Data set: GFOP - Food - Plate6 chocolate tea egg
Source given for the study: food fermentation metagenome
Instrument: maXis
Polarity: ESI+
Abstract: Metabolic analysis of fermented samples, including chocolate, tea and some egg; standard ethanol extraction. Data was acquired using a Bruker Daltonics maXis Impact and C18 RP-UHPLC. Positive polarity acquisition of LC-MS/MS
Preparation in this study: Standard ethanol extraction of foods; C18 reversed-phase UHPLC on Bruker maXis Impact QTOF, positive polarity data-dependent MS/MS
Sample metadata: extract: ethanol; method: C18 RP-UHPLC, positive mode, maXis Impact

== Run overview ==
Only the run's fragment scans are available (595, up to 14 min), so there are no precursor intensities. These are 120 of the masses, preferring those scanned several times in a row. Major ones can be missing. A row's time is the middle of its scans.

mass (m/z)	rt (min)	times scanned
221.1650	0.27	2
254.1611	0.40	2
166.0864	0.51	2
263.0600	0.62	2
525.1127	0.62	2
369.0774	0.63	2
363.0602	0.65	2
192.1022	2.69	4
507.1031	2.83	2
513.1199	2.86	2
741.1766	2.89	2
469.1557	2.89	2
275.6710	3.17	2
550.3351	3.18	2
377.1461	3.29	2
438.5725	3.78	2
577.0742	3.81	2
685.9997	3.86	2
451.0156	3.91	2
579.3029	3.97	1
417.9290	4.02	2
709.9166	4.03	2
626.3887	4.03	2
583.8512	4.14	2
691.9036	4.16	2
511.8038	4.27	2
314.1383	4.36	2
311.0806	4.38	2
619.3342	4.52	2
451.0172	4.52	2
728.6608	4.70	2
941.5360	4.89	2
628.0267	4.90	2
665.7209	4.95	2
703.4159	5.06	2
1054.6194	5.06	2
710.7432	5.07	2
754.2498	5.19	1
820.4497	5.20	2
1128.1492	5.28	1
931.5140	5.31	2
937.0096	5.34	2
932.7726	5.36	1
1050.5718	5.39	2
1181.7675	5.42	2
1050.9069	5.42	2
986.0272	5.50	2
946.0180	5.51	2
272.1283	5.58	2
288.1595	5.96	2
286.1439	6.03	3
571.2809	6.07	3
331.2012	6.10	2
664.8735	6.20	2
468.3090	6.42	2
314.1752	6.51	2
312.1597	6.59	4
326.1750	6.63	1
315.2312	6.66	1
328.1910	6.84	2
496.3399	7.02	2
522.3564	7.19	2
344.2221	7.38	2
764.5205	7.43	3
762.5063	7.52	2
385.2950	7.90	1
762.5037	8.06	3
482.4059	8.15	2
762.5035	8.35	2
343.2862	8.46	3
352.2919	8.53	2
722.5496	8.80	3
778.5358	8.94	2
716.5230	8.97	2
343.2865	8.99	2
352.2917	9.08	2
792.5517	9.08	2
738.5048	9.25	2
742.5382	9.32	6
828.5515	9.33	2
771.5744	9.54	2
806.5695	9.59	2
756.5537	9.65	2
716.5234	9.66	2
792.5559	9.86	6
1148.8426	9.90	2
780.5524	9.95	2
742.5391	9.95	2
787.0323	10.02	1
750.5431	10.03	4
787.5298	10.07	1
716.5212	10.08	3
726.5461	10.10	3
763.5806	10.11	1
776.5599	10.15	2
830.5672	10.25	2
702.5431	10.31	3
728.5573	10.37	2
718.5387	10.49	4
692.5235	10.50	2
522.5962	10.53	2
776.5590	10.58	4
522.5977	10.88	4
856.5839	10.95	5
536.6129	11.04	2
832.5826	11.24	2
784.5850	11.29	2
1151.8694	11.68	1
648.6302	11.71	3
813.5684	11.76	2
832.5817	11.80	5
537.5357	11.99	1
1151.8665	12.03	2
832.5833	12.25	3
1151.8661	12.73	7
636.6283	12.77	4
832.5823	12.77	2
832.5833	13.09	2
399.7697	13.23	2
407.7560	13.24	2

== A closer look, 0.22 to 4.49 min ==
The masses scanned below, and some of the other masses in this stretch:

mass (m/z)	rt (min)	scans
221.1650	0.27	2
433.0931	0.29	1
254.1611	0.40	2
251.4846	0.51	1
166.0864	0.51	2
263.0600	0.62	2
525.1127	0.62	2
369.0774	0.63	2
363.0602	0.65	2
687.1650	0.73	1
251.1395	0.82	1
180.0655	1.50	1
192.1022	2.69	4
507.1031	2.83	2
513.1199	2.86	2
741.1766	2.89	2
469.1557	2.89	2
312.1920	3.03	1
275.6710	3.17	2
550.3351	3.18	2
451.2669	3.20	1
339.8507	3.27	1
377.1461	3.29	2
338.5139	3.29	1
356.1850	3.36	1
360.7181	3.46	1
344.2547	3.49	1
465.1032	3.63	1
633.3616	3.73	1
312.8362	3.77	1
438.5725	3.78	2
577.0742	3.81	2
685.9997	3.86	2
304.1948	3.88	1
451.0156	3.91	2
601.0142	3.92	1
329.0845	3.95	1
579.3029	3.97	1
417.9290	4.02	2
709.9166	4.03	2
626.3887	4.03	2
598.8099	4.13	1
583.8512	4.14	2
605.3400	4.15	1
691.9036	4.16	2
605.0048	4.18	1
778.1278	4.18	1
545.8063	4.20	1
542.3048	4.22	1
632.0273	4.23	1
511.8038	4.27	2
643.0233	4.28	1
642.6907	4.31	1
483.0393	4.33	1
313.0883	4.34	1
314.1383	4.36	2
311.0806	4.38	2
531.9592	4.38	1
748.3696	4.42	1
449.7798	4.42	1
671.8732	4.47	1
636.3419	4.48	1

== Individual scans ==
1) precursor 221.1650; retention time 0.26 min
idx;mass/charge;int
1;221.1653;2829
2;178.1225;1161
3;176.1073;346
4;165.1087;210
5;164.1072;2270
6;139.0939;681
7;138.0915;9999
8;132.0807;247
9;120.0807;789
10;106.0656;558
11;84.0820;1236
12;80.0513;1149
C13H21N2O+; most likely C13H20N2O as [M+H]+. No structure assigned. Likely class: Pyridines and derivatives.
Peak formulas, by exact mass: 221.1653: C13H21N2O+ precursor | 178.1225: C11H16NO+ (C2H5N lost) | 164.1072: C10H14NO+ (C3H7N lost) | 138.0915: C8H12NO+ (C5H9N lost) | 120.0807: C8H10N+ (C5H11NO lost) | 106.0656: C7H8N+ (C6H13NO lost)

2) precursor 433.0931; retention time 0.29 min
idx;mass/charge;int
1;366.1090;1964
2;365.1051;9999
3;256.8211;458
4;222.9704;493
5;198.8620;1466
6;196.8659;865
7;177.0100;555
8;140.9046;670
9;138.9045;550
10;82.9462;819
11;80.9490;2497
Ranked ion formulas (unconfirmed): C16H26KO9S+ 0.10.

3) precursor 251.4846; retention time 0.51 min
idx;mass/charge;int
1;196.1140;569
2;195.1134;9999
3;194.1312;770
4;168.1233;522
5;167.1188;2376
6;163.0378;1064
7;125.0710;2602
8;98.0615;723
Unassigned.

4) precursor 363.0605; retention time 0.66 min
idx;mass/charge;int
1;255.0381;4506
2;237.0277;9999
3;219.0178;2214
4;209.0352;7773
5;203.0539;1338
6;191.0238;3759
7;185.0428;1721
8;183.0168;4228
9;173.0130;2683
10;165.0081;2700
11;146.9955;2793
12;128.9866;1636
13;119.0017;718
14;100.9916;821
Likely metal adduct ion.

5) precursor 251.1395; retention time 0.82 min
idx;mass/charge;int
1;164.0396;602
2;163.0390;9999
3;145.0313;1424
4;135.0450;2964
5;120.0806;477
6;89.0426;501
[M+H]+ of C13H18N2O3, probably Caffeoyl putrescin, NCCCCNC(=O)C=Cc1ccc(O)c(O)c1. Likely class: Cinnamic acids and derivatives.
Peak formulas, by exact mass: 163.0390: C9H7O3+ caffeoyl acylium | 135.0450: C8H7O2+ (piece *C=Cc1ccc(O)c(O)c1) | 120.0806: C8H10N+ (C5H9NO3 lost)
Candidates for C13H18N2O3 [M+H]+, with the chance of each: Caffeoyl putrescin, NCCCCNC(=O)C=Cc1ccc(O)c(O)c1: 0.87 | not listed: 0.13

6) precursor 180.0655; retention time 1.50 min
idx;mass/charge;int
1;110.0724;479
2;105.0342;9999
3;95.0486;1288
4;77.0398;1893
The ion is C9H10NO3+. Likely class: Benzene and substituted derivatives.
Peak formulas, by exact mass: 105.0342: C7H5O+ (C2H5NO2 lost) | 95.0486: C6H7O+ (C3H3NO2 lost)

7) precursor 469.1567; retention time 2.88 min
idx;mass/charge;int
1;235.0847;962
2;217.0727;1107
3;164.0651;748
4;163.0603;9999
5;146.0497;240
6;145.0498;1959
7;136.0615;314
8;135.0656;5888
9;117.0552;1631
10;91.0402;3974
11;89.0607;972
The ion is C18H29O14+.
Peak formulas, by exact mass: 163.0603: C6H11O5+ | 145.0498: C6H9O4+ | 135.0656: C5H11O4+ | 117.0552: C5H9O3+ | 89.0607: C4H9O2+

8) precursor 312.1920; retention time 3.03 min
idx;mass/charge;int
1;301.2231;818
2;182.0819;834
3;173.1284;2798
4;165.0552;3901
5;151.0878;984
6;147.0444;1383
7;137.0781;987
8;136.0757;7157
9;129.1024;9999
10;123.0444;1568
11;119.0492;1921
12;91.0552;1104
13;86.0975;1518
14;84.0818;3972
Tentative composition C15H26N3O4+. Likely class: Carboxylic acids and derivatives.
Peak formulas, by exact mass: 182.0819: C9H12NO3+ (C6H14N2O lost) | 173.1284: C8H17N2O2+ (C7H9NO2 lost) | 165.0552: C9H9O3+ (C6H17N3O lost) | 151.0878: C8H11N2O+ (C7H15NO3 lost) | 147.0444: C9H7O2+ | 136.0757: C8H10NO+ (C7H16N2O3 lost) | 129.1024: C6H13N2O+ (C9H13NO3 lost) | 123.0444: C7H7O2+ (C8H19N3O2 lost) | 119.0492: C8H7O+ (C7H19N3O3 lost) | 91.0552: C7H7+ | 86.0975: C5H12N+ | 84.0818: C5H10N+
Candidates for C15H22N2O4 [M+NH4]+, with the chance of each: 2-(6-aminohexanoylamino)-3-(4-hydroxyphenyl)propanoic acid, NCCCCCC(=O)NC(Cc1ccc(O)cc1)C(=O)O: 0.08 | Ile-Tyr, CCC(C)C(N)C(=O)NC(Cc1ccc(O)cc1)C(=O)O: 0.04 | H-Leu-Tyr-OH, CC(C)CC(N)C(=O)NC(Cc1ccc(O)cc1)C(=O)O: 0.04 | not listed: 0.84

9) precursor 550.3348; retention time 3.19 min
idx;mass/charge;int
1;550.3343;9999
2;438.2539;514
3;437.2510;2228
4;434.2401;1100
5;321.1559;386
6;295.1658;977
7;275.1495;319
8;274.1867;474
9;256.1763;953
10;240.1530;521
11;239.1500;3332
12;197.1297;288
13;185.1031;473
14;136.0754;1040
C26H44N7O6+; most likely C26H43N7O6 as [M+H]+. No structure assigned. Likely class: Polypeptides.
Peak formulas, by exact mass: 550.3343: C26H44N7O6+ precursor | 437.2510: C20H33N6O5+ (C6H11NO lost) | 434.2401: C21H32N5O5+ (C5H12N2O lost) | 321.1559: C15H21N4O4+ | 295.1658: C15H23N2O4+ | 275.1495: C13H23O6+ | 256.1763: C11H22N5O2+ | 197.1297: C10H17N2O2+ | 185.1031: C7H13N4O2+ | 136.0754: C8H10NO+
Candidates for C26H43N7O6 [M+H]+, with the chance of each: CC(C)CC(NC(=O)C(Cc1ccc(O)cc1)NC(=O)C(CCCN=C(N)N)NC(=O)C(N)C(C)C)C(=O)O: 0.25 | CCC(C)C(NC(=O)C(Cc1ccc(O)cc1)NC(=O)C(CCCNC(=N)N)NC(=O)C(N)C(C)C)C(=O)O (in silico): 0.09 | not listed: 0.66

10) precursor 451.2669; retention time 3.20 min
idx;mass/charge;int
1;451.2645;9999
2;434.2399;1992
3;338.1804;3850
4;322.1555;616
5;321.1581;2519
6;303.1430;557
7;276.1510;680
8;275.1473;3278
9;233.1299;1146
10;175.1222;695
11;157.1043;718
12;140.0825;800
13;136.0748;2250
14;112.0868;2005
Losses from the precursor: NH3 to 434.2399. Low-mass fragments fit 140.0825 C6H10N3O+, 112.0868 C5H10N3+.

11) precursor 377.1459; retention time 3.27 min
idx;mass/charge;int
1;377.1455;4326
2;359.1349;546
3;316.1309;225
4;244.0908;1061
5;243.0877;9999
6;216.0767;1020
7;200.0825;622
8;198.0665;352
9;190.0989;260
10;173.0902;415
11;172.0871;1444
Putatively Riboflavin (C17H20N4O6, [M+H]+): Cc1cc2nc3c(=O)[nH]c(=O)nc-3n(CC(O)C(O)C(O)CO)c2cc1C. Class: Organoheterocyclic compounds > Pteridines and derivatives.
Peak formulas, by exact mass: 377.1455: C17H21N4O6+ precursor | 359.1349: C17H19N4O5+ (H2O lost) | 316.1309: C16H18N3O4+ (CH3NO2 lost) | 200.0825: C11H10N3O+ (C6H11NO5 lost) | 198.0665: C11H8N3O+ (C6H13NO5 lost) | 172.0871: C10H10N3+

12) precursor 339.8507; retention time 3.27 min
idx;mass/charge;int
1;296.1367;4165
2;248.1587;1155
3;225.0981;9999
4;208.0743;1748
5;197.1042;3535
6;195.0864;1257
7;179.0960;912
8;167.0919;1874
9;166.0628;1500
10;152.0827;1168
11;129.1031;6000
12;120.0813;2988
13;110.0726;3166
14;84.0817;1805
Low-mass fragments fit 129.1031 C6H13N2O+, 120.0813 C8H10N+.

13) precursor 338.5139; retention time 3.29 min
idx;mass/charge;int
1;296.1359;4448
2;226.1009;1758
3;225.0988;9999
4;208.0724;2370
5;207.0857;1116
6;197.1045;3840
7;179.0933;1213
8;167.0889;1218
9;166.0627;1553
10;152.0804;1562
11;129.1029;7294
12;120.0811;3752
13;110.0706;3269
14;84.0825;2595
Low-mass fragments fit 129.1029 C6H13N2O+, 120.0811 C8H10N+.

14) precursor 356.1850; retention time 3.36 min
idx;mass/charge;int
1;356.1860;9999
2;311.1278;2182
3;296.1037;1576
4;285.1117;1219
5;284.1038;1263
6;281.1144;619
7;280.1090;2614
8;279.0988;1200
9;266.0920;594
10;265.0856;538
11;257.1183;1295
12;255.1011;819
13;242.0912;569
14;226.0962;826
The ion is C21H26NO4+.
Peak formulas, by exact mass: 356.1860: C21H26NO4+ precursor | 311.1278: C19H19O4+ (C2H7N lost) | 285.1117: C17H17O4+ (C4H9N lost) | 284.1038: C17H16O4+• | 280.1090: C18H16O3+• | 257.1183: C16H17O3+ (C5H9NO lost) | 255.1011: C16H15O3+ (C5H11NO lost)

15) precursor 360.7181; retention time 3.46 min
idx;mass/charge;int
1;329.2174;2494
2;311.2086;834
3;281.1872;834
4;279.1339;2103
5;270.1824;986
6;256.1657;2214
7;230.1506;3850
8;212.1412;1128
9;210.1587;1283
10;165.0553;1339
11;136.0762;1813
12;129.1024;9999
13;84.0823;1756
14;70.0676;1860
Low-mass fragments fit 136.0762 C8H10NO+, 129.1024 C6H13N2O+.

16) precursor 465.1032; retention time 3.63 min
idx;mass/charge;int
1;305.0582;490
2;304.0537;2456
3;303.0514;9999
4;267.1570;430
The ion is C21H21O12+. Likely class: Flavonoids.
Peak formulas, by exact mass: 303.0514: C15H11O7+ (C6H10O5 lost)

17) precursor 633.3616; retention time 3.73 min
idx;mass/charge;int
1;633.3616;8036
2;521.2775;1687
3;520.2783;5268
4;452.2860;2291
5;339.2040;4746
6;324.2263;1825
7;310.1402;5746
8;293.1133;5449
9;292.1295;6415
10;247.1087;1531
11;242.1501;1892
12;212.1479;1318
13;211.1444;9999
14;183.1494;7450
C31H49N6O8+; most likely C31H48N6O8 as [M+H]+. No structure assigned. Likely class: Polypeptides.
Peak formulas, by exact mass: 633.3616: C31H49N6O8+ precursor | 521.2775: C29H37N4O5+ | 520.2783: C25H38N5O7+ (C6H11NO lost) | 452.2860: C22H38N5O5+ (C9H11NO3 lost) | 339.2040: C16H27N4O4+ | 310.1402: C14H20N3O5+ | 293.1133: C14H17N2O5+ | 292.1295: C14H18N3O4+ | 247.1087: C13H15N2O3+ | 242.1501: C11H20N3O3+ | 211.1444: C11H19N2O2+ | 183.1494: C10H19N2O+

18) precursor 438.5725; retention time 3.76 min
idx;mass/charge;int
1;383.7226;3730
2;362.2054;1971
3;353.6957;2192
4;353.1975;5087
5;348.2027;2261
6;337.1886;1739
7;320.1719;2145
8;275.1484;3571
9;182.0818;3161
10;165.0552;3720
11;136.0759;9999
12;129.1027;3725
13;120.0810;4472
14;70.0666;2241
Low-mass fragments fit 136.0759 C8H10NO+, 129.1027 C6H13N2O+, 120.0810 C8H10N+.

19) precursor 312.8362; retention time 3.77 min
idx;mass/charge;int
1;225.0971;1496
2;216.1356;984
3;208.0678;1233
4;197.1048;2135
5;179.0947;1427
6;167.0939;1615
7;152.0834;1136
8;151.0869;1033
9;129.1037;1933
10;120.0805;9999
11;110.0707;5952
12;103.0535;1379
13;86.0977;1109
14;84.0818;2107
Unknown.

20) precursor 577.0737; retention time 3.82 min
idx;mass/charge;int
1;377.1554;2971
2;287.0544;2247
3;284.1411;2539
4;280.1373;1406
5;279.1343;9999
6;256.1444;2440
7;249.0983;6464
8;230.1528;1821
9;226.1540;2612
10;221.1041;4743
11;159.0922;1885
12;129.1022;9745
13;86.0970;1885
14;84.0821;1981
Low-mass fragments fit 159.0922 C10H11N2+, 129.1022 C6H13N2O+, 86.0970 C5H12N+.

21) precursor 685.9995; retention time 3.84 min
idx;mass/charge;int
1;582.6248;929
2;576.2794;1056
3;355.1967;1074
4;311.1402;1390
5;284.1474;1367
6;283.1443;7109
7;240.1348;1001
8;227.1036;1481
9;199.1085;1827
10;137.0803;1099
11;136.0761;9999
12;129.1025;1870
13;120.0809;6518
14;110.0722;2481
Low-mass fragments fit 136.0761 C8H10NO+, 129.1025 C6H13N2O+, 120.0809 C8H10N+.

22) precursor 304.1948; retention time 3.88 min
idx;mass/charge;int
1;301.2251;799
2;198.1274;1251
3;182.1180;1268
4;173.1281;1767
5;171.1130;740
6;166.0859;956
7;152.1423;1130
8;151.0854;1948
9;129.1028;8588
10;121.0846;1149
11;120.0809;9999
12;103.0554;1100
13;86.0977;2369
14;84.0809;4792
Low-mass fragments fit 84.0809 C5H10N+.

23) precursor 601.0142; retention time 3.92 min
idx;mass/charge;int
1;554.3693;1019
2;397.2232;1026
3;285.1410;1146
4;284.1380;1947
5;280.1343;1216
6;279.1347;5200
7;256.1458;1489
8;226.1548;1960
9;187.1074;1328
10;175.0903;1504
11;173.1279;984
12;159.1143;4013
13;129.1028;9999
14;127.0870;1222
Low-mass fragments fit 129.1028 C6H13N2O+, 127.0870 C6H11N2O+.

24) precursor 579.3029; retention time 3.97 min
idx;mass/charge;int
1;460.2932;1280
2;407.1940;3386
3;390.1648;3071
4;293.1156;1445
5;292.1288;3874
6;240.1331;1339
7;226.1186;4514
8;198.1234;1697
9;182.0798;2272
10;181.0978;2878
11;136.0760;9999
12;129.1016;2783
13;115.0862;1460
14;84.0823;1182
Low-mass fragments fit 136.0760 C8H10NO+.

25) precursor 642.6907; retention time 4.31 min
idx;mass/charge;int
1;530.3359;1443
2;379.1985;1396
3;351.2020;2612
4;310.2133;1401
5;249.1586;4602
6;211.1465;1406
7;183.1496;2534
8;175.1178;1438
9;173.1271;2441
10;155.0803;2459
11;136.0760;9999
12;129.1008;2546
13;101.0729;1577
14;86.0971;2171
Low-mass fragments fit 136.0760 C8H10NO+, 86.0971 C5H12N+.

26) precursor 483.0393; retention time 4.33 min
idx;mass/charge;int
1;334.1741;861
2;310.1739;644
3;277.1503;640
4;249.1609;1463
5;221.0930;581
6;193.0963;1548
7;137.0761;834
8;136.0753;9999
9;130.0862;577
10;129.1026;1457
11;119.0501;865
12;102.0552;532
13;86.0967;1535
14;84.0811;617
Low-mass fragments fit 130.0862 C6H12NO2+, 129.1026 C6H13N2O+, 102.0552 C4H8NO2+, 86.0967 C5H12N+, 84.0811 C5H10N+.

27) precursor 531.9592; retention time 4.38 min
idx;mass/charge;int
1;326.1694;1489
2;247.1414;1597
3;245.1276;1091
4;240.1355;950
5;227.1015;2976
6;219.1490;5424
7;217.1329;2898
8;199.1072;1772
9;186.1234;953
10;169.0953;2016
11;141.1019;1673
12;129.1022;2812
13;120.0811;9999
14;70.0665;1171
Low-mass fragments fit 129.1022 C6H13N2O+, 120.0811 C8H10N+.

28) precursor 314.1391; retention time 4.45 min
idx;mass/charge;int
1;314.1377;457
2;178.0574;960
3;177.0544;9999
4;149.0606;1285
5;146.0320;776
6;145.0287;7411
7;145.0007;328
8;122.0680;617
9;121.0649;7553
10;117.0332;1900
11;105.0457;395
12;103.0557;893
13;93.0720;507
Level 2: feruloyltyramine | C18H19NO4 | [M+H]+ | COc1cc(C=CC(=O)NCCc2ccc(O)cc2)ccc1O. (Benzenoids / Phenols).
Peak formulas, by exact mass: 314.1377: C18H20NO4+ precursor | 177.0544: C10H9O3+ feruloyl acylium | 149.0606: C9H9O2+ (piece *C=Cc1ccc(O)c(OC)c1) | 145.0287: C9H5O2+ (C9H15NO2 lost) | 121.0649: C8H9O+ (piece *CCc1ccc(O)cc1) | 117.0332: C8H5O+ (C10H15NO3 lost)

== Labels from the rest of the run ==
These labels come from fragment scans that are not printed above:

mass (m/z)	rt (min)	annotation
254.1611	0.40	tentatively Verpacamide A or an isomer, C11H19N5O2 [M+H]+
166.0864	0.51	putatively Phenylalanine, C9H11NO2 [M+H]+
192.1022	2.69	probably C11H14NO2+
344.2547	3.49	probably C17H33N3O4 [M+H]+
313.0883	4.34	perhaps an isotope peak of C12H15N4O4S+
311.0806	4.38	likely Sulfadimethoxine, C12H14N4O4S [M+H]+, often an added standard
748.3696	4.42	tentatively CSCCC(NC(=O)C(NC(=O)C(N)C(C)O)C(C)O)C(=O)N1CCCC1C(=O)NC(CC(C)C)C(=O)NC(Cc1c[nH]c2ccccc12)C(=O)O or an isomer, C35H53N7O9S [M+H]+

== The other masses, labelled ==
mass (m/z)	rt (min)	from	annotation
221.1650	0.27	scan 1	probably C13H20N2O [M+H]+
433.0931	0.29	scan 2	unknown
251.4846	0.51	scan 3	unknown
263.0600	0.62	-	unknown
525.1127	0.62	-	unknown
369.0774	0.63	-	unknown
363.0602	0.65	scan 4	probably a metal adduct ion
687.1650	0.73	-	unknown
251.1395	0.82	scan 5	likely Caffeoyl putrescin, C13H18N2O3 [M+H]+
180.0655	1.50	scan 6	C9H10NO3+
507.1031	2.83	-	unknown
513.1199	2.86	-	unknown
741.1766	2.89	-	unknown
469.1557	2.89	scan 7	C18H29O14+
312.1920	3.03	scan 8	tentatively C15H26N3O4+
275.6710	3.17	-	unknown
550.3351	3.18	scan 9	probably C26H43N7O6 [M+H]+
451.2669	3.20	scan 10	unknown
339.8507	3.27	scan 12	unknown
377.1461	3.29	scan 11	putatively Riboflavin, C17H20N4O6 [M+H]+
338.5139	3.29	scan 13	unknown
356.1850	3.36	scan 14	C21H26NO4+
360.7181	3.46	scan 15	unknown
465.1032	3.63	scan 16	C21H21O12+
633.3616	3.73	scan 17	probably C31H48N6O8 [M+H]+
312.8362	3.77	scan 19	unknown
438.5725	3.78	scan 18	unknown
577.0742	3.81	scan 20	unknown
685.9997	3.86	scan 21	unknown
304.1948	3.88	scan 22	unknown
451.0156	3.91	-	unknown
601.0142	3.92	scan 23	unknown
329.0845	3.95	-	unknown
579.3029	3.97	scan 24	unknown
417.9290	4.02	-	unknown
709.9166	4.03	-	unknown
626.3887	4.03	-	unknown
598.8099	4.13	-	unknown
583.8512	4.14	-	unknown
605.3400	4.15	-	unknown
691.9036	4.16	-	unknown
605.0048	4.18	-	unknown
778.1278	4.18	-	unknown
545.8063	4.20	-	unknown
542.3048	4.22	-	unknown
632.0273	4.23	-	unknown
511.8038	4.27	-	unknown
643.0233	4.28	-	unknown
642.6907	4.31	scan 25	unknown
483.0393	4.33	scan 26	unknown
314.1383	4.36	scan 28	putatively feruloyltyramine, C18H19NO4 [M+H]+
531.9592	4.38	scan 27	unknown
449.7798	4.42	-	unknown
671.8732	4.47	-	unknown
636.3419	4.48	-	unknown